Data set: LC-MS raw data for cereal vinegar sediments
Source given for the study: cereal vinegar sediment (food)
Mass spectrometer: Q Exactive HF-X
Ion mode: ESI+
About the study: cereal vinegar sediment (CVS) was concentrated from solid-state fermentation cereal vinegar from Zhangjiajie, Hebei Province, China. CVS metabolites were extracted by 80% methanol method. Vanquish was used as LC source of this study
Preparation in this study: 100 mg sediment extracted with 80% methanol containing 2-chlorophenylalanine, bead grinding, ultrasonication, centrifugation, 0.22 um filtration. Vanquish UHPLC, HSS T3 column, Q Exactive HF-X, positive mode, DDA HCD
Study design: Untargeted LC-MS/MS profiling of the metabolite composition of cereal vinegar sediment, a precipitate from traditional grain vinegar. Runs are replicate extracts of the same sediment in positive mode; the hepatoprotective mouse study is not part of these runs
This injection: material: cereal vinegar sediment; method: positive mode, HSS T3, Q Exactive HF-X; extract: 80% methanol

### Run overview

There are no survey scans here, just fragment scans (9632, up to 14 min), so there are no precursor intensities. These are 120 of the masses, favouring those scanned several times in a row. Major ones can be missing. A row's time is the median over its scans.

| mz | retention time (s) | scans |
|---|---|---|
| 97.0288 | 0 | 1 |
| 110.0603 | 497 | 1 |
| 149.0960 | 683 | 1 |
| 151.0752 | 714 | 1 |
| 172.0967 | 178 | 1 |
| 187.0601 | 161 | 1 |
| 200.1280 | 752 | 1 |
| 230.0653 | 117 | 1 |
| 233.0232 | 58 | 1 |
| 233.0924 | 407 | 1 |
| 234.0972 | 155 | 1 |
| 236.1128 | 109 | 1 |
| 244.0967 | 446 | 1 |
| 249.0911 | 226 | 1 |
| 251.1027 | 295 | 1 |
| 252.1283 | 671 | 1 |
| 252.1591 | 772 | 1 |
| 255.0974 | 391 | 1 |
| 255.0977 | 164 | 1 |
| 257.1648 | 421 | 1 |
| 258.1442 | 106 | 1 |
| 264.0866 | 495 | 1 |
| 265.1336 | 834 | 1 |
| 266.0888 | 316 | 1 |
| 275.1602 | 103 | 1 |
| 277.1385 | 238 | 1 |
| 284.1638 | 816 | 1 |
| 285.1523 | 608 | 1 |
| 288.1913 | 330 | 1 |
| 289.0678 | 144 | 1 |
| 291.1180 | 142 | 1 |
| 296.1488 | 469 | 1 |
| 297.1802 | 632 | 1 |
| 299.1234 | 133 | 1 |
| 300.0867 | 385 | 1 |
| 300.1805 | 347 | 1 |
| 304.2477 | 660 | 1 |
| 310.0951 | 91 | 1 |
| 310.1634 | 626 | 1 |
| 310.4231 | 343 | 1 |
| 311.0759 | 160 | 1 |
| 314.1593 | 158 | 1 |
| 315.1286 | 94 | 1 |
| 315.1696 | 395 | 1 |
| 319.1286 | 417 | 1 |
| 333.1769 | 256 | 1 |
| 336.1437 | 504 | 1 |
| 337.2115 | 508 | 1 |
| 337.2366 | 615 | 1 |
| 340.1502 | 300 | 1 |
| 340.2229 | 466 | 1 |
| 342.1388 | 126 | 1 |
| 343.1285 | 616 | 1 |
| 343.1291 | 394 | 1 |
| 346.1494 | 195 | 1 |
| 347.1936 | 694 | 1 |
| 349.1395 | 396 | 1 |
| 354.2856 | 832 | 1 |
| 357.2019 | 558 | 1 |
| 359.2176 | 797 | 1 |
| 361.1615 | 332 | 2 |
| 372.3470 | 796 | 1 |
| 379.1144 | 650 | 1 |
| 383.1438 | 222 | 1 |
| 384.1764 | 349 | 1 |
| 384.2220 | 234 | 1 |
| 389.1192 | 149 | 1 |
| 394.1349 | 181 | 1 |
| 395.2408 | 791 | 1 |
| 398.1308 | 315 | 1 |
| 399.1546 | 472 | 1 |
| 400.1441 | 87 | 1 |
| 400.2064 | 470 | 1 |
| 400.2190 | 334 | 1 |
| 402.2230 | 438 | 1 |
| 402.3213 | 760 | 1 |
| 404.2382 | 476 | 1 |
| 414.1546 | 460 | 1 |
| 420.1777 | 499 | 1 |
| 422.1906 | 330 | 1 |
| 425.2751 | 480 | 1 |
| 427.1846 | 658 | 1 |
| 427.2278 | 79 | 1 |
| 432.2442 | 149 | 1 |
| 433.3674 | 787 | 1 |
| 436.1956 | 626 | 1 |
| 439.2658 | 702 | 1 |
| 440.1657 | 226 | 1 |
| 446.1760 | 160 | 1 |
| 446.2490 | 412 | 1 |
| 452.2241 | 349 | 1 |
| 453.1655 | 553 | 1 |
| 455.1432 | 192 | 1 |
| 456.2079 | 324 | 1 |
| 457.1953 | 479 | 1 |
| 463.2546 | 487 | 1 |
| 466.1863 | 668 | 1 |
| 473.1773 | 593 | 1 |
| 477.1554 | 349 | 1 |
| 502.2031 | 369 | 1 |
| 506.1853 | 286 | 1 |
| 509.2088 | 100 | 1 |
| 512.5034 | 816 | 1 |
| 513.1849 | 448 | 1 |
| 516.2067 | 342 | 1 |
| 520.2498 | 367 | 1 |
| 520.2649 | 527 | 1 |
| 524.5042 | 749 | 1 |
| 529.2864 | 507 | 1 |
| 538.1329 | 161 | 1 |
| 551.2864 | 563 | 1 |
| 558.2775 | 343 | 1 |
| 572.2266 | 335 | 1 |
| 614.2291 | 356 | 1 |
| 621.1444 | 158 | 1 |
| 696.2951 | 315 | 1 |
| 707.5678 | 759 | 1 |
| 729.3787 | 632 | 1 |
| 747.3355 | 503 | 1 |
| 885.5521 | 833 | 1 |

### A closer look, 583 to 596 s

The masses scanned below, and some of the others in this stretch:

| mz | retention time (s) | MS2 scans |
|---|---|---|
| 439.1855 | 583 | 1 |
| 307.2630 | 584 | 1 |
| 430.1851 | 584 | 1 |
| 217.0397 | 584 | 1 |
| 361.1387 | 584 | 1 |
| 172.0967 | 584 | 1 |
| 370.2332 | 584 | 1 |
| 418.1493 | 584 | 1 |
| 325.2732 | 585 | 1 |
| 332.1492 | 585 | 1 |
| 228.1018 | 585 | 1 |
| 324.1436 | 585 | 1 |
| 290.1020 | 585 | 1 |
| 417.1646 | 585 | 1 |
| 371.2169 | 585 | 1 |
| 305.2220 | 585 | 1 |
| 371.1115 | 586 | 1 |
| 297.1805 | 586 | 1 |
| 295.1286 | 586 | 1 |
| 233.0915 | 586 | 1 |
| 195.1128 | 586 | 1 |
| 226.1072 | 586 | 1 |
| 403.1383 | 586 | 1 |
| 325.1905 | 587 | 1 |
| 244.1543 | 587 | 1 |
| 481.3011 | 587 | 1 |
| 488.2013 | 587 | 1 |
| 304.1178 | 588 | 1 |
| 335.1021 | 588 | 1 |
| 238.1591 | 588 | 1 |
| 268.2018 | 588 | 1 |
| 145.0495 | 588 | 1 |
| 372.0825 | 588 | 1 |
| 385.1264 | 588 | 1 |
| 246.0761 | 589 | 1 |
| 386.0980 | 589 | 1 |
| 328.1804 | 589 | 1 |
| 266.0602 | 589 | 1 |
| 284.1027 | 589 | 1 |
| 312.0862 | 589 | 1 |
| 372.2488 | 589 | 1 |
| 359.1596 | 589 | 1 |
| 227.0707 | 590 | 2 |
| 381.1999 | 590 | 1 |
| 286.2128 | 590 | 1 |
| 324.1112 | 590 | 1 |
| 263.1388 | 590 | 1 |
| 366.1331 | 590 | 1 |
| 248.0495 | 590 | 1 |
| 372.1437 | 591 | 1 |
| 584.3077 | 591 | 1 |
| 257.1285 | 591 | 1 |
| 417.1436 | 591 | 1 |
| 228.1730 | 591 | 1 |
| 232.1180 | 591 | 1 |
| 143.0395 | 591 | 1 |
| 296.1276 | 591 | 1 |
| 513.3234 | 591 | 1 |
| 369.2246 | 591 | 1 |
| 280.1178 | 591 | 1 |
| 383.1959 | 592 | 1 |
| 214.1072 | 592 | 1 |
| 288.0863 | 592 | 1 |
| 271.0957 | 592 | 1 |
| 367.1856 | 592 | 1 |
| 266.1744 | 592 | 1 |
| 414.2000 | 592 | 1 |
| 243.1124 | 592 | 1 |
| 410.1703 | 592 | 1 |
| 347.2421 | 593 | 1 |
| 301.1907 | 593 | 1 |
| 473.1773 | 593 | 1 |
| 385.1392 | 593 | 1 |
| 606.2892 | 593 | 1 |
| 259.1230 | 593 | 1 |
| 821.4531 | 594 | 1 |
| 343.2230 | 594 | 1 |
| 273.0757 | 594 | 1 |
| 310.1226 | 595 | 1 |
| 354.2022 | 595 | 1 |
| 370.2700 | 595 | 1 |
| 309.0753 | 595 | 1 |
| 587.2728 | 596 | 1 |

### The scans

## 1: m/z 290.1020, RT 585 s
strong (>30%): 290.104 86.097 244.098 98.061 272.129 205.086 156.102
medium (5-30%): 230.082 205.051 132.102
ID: Precursor loses CH2O2 to 244.098, C2H4O2 to 230.082. Assigned ions: 244.098 C14H14NO3+, 230.082 C13H12NO3+, 205.086 C12H13O3+, 205.051 C11H9O4+, 98.061 C5H8NO+. Ion formula C15H16NO5+; adduct and structure open.

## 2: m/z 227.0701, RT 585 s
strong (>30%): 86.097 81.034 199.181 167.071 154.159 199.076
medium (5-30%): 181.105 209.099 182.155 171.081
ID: Precursor loses CO to 199.076. Low-mass fragments fit 86.097 C5H12N+, 81.034 C5H5O+. Possible markers: 86.097 (leucine or isoleucine immonium).

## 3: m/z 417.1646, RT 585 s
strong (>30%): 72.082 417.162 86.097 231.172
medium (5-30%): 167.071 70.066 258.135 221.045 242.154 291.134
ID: Low-mass fragments fit 86.097 C5H12N+, 72.082 C4H10N+, 70.066 C4H8N+. Possible markers: 86.097 (leucine or isoleucine immonium), 70.066 (proline immonium).

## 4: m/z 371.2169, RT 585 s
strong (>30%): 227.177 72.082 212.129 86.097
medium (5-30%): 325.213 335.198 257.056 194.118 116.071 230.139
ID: Precursor loses 2 H2O to 335.198, CH2O2 to 325.213. Assigned product ions: 335.198 C18H27N2O4+, 325.213 C17H29N2O4+, 227.177 C12H23N2O2+, 212.129 C11H18NO3+, 86.097 C5H12N+, 72.082 C4H10N+. C18H31N2O6+; most likely C18H30N2O6 as [M+H]+. No structure assigned.

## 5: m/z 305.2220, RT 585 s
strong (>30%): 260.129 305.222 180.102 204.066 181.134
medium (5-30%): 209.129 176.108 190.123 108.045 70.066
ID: Ion formula probably C18H29N2O2+. Another ion of the same compound would help confirm this.

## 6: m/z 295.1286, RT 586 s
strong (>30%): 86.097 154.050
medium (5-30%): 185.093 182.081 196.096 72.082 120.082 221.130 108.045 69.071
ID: Fragment formulas: 185.093 C8H13N2O3+, 182.081 C9H12NO3+, 154.050 C7H8NO3+, 86.097 C5H12N+. C14H19N2O5+; most likely C14H18N2O5 as [M+H]+. No structure assigned.

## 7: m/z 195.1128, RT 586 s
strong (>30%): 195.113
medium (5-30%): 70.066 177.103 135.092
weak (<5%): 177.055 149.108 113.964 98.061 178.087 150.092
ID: Fragment formulas: 177.103 C10H13N2O+, 149.108 C9H13N2+, 135.092 C8H11N2+, 70.066 C4H8N+. Ion formula C10H15N2O2+; adduct and structure open.

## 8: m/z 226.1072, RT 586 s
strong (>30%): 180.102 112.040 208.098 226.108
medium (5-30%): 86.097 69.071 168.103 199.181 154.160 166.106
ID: Fragments: 208.098 C11H14NO3+, 180.102 C10H14NO2+, 112.040 C5H6NO2+. Ion formula C11H16NO4+; adduct and structure open.

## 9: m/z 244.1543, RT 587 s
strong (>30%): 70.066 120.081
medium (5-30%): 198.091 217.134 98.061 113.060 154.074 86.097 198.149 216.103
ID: Fragments: 120.081 C8H10N+, 98.061 C5H8NO+, 70.066 C4H8N+. Ion formula C12H22NO4+; adduct and structure open. Likely class: Carboxylic acids and derivatives.

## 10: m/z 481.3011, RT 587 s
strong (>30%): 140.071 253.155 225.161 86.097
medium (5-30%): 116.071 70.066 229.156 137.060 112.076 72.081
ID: Assigned product ions: 253.155 C13H21N2O3+, 140.071 C7H10NO2+. C24H41N4O6+; most likely C24H40N4O6 as [M+H]+. No structure assigned. Likely class: Polypeptides.

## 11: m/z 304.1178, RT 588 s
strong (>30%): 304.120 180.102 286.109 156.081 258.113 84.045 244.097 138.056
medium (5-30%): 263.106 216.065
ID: Fragment formulas: 286.109 C16H16NO4+, 180.102 C10H14NO2+, 156.081 C11H10N+. Ion formula C16H18NO5+; adduct and structure open.

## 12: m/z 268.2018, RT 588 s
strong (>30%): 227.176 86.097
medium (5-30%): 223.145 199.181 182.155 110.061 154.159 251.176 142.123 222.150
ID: Fragments: 227.176 C12H23N2O2+, 223.145 C12H19N2O2+, 199.181 C11H23N2O+, 182.155 C11H20NO+, 110.061 C6H8NO+, 86.097 C5H12N+. Ion formula C14H26N3O2+; adduct and structure open.

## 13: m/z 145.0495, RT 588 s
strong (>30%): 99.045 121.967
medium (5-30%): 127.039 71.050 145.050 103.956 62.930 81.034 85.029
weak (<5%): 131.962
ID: Ion formula C6H9O4+; adduct and structure open.

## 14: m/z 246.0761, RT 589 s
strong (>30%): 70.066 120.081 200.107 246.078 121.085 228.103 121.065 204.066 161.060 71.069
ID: Precursor loses C2H2O to 204.066. Fragments: 204.066 C11H10NO3+, 161.060 C10H9O2+, 121.065 C8H9O+. Ion formula probably C13H12NO4+.

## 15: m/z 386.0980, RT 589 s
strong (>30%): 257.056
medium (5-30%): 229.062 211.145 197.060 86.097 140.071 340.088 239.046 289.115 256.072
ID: Fragment formulas: 289.115 C16H15F2N2O+, 140.071 C7H10NO2+, 86.097 C5H12N+. Ion C16H18F2N3O4S+; neutral C16H17F2N3O4S, RDBE 9; structure open.

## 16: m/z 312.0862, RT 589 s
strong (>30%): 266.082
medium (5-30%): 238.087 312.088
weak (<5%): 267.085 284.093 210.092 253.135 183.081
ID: Peaks explained: 284.093 C16H14NO4+, 266.082 C16H12NO3+, 238.087 C15H12NO2+. C17H14NO5+; most likely C17H13NO5 as [M+H]+. No structure assigned.

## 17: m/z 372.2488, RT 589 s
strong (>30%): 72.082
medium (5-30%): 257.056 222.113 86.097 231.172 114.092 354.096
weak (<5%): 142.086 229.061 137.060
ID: Peaks explained: 231.172 C11H23N2O3+, 114.092 C6H12NO+, 86.097 C5H12N+, 72.082 C4H10N+. C18H34N3O5+; most likely C18H33N3O5 as [M+H]+. No structure assigned.

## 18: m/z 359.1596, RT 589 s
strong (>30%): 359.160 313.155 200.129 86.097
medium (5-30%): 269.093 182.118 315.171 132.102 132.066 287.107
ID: Assigned ions: 315.171 C18H23N2O3+, 313.155 C18H21N2O3+, 269.093 C15H13N2O3+, 200.129 C10H18NO3+, 182.118 C10H16NO2+, 86.097 C5H12N+. Ion formula probably C19H23N2O5+.

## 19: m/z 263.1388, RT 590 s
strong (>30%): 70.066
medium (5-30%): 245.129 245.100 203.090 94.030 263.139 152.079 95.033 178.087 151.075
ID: Fragments: 245.129 C14H17N2O2+, 178.087 C10H12NO2+, 94.030 C5H4NO+, 70.066 C4H8N+. C14H19N2O3+; most likely C14H18N2O3 as [M+H]+. No structure assigned. Likely class: Carboxylic acids and derivatives.
Possible structures for C14H18N2O3 [M+H]+ (probability):
Prolylyphenylalanine, O=C(O)C(Cc1ccccc1)NC(=O)C1CCCN1 (16%)
none of these (84%)

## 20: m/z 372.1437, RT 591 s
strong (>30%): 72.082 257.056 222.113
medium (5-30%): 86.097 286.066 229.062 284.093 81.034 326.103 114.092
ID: Low-mass fragments fit 114.092 C6H12NO+, 86.097 C5H12N+, 81.034 C5H5O+, 72.082 C4H10N+. Possible markers: 86.097 (leucine or isoleucine immonium).

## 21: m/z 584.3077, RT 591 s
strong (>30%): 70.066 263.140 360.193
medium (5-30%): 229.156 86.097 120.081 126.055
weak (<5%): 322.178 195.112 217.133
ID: C30H42N5O7+; most likely C30H41N5O7 as [M+H]+. No structure assigned. Likely class: Polypeptides. Another ion of the same compound would help confirm this.

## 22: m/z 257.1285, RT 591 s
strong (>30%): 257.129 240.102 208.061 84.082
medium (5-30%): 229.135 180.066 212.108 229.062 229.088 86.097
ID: Precursor loses NH3 to 240.102, CO to 229.135, CH3NO to 212.108. Ion formula probably C15H17N2O2+. The call may need more than this one scan.

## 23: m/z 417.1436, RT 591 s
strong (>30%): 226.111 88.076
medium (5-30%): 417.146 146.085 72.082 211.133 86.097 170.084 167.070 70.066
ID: Low-mass fragments fit 88.076 C4H10NO+, 86.097 C5H12N+. Possible markers: 86.097 (leucine or isoleucine immonium). Formula candidates: C16H25N4O7S+ 0.11.

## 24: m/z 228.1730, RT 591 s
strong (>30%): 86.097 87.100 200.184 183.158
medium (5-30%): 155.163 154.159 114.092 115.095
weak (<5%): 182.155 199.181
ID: Low-mass fragments fit 154.159 C10H20N+, 114.092 C6H12NO+, 86.097 C5H12N+. Possible markers: 86.097 (leucine or isoleucine immonium).

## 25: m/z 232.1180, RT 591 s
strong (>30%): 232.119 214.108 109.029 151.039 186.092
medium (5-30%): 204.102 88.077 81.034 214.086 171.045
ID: Fragments: 214.108 C10H16NO4+, 151.039 C8H7O3+, 109.029 C6H5O2+, 88.077 C4H10NO+, 81.034 C5H5O+. Ion formula C10H18NO5+; adduct and structure open.

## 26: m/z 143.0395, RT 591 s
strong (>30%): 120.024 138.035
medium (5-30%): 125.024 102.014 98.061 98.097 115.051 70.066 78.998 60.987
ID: Low-mass fragments fit 98.061 C5H8NO+, 70.066 C4H8N+.

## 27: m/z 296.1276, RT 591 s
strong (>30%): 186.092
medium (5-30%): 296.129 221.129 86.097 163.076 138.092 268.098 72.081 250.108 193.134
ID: Fragments: 186.092 C12H12NO+, 163.076 C10H11O2+. Ion formula probably C18H18NO3+.

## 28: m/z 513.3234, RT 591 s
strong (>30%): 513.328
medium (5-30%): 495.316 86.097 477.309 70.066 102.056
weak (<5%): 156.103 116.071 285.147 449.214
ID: Precursor loses H2O to 495.316. Low-mass fragments fit 156.103 C8H14NO2+, 116.071 C5H10NO2+, 102.056 C4H8NO2+.

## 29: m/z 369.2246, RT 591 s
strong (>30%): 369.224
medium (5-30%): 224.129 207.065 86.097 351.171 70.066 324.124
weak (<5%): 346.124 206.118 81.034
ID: Low-mass fragments fit 86.097 C5H12N+, 81.034 C5H5O+. Possible markers: 86.097 (leucine or isoleucine immonium).

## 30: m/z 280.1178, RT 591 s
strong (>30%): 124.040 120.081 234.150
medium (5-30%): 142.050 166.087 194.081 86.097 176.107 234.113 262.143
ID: Precursor loses CH2O2 to 234.113. Low-mass fragments fit 124.040 C6H6NO2+, 120.081 C8H10N+, 86.097 C5H12N+. Possible markers: 120.081 (phenylalanine immonium), 86.097 (leucine or isoleucine immonium).

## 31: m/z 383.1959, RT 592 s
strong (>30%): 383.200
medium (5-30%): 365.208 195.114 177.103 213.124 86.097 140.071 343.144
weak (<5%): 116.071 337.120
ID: Low-mass fragments fit 140.071 C7H10NO2+, 116.071 C5H10NO2+, 86.097 C5H12N+. Possible markers: 86.097 (leucine or isoleucine immonium).

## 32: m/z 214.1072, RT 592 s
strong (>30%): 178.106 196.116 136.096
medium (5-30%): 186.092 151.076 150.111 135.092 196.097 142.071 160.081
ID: Fragments: 196.097 C10H14NO3+, 151.076 C9H11O2+. Ion formula probably C10H16NO4+.

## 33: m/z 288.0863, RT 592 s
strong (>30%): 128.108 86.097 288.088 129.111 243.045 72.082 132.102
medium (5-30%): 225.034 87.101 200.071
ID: C15H14NO5+; most likely C15H13NO5 as [M+H]+. No structure assigned.

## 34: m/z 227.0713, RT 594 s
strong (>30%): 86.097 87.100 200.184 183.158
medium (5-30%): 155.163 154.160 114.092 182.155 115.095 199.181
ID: Low-mass fragments fit 86.097 C5H12N+. Possible markers: 86.097 (leucine or isoleucine immonium).

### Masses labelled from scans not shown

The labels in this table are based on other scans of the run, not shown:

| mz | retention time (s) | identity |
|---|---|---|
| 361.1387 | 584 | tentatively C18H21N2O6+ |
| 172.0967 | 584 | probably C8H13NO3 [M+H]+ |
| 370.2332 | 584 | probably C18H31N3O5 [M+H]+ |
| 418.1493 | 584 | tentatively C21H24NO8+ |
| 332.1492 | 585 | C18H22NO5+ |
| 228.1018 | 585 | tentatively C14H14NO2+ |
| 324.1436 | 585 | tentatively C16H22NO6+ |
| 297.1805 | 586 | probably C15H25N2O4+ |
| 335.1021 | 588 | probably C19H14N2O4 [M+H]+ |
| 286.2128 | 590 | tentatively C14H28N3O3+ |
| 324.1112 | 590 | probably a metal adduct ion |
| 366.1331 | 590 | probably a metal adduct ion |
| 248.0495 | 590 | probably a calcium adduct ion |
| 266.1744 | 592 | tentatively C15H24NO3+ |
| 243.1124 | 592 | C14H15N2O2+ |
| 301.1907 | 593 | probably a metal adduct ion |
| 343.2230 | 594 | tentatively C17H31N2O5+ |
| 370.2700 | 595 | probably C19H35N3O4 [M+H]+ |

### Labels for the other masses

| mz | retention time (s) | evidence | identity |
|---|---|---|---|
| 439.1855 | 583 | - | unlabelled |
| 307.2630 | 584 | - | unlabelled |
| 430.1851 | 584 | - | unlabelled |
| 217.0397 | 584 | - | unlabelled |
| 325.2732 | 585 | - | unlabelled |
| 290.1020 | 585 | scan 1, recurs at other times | C15H16NO5+ (perhaps background, or a peak's tail) |
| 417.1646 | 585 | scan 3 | unlabelled |
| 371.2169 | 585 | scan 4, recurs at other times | probably C18H30N2O6 [M+H]+ (perhaps background, or a peak's tail) |
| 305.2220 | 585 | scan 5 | tentatively C18H29N2O2+ |
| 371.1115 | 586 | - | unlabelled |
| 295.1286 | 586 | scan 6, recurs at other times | probably C14H18N2O5 [M+H]+ (perhaps background, or a peak's tail) |
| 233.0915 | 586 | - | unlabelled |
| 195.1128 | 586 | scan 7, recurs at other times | C10H15N2O2+ (perhaps background, or a peak's tail) |
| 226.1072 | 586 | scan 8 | C11H16NO4+ |
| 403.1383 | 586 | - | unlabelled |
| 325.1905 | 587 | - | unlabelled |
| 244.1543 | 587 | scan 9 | C12H22NO4+ |
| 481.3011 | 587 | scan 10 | probably C24H40N4O6 [M+H]+ |
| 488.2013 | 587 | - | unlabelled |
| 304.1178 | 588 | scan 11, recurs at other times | C16H18NO5+ (perhaps background, or a peak's tail) |
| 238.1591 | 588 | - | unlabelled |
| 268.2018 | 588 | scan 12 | C14H26N3O2+ |
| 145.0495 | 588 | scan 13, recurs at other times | C6H9O4+ (perhaps background, or a peak's tail) |
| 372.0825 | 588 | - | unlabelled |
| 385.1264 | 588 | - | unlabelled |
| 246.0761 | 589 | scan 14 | tentatively C13H12NO4+ |
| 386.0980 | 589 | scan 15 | C16H18F2N3O4S+ |
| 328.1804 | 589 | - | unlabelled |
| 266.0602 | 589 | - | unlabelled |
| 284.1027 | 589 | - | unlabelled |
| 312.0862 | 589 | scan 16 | probably C17H13NO5 [M+H]+ |
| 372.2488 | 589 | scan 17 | probably C18H33N3O5 [M+H]+ |
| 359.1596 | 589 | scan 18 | tentatively C19H23N2O5+ |
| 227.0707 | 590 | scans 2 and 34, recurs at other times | unlabelled (perhaps background, or a peak's tail) |
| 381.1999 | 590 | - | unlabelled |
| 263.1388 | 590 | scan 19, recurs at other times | probably C14H18N2O3 [M+H]+ (perhaps background, or a peak's tail) |
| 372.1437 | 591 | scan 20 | unlabelled |
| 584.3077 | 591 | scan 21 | probably C30H41N5O7 [M+H]+ |
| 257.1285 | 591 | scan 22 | tentatively C15H17N2O2+ |
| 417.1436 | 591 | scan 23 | unlabelled |
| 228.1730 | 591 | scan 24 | unlabelled |
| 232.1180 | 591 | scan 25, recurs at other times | C10H18NO5+ (perhaps background, or a peak's tail) |
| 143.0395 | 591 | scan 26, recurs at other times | unlabelled (perhaps background, or a peak's tail) |
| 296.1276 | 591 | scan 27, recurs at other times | tentatively C18H18NO3+ (perhaps background, or a peak's tail) |
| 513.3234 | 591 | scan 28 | unlabelled |
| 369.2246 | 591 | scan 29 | unlabelled |
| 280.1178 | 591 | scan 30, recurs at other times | unlabelled (perhaps background, or a peak's tail) |
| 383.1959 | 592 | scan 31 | unlabelled |
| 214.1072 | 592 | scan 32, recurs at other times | tentatively C10H16NO4+ (perhaps background, or a peak's tail) |
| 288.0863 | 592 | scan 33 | probably C15H13NO5 [M+H]+ |
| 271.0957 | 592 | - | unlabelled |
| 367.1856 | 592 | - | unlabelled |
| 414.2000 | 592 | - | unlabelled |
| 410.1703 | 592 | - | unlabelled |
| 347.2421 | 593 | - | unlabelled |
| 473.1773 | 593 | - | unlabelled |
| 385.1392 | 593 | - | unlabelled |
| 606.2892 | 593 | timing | probably [M+Na]+ of the molecule that gives 584.3077 (C30H41N5O7) |
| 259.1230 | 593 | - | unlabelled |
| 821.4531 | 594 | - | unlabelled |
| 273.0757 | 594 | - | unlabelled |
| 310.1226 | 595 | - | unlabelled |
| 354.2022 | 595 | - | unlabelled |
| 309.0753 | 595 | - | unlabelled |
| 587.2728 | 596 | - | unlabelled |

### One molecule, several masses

- At 591 s, 2 masses probably come from one molecule, C30H41N5O7: 584.3077 [M+H]+ and 606.2892 [M+Na]+.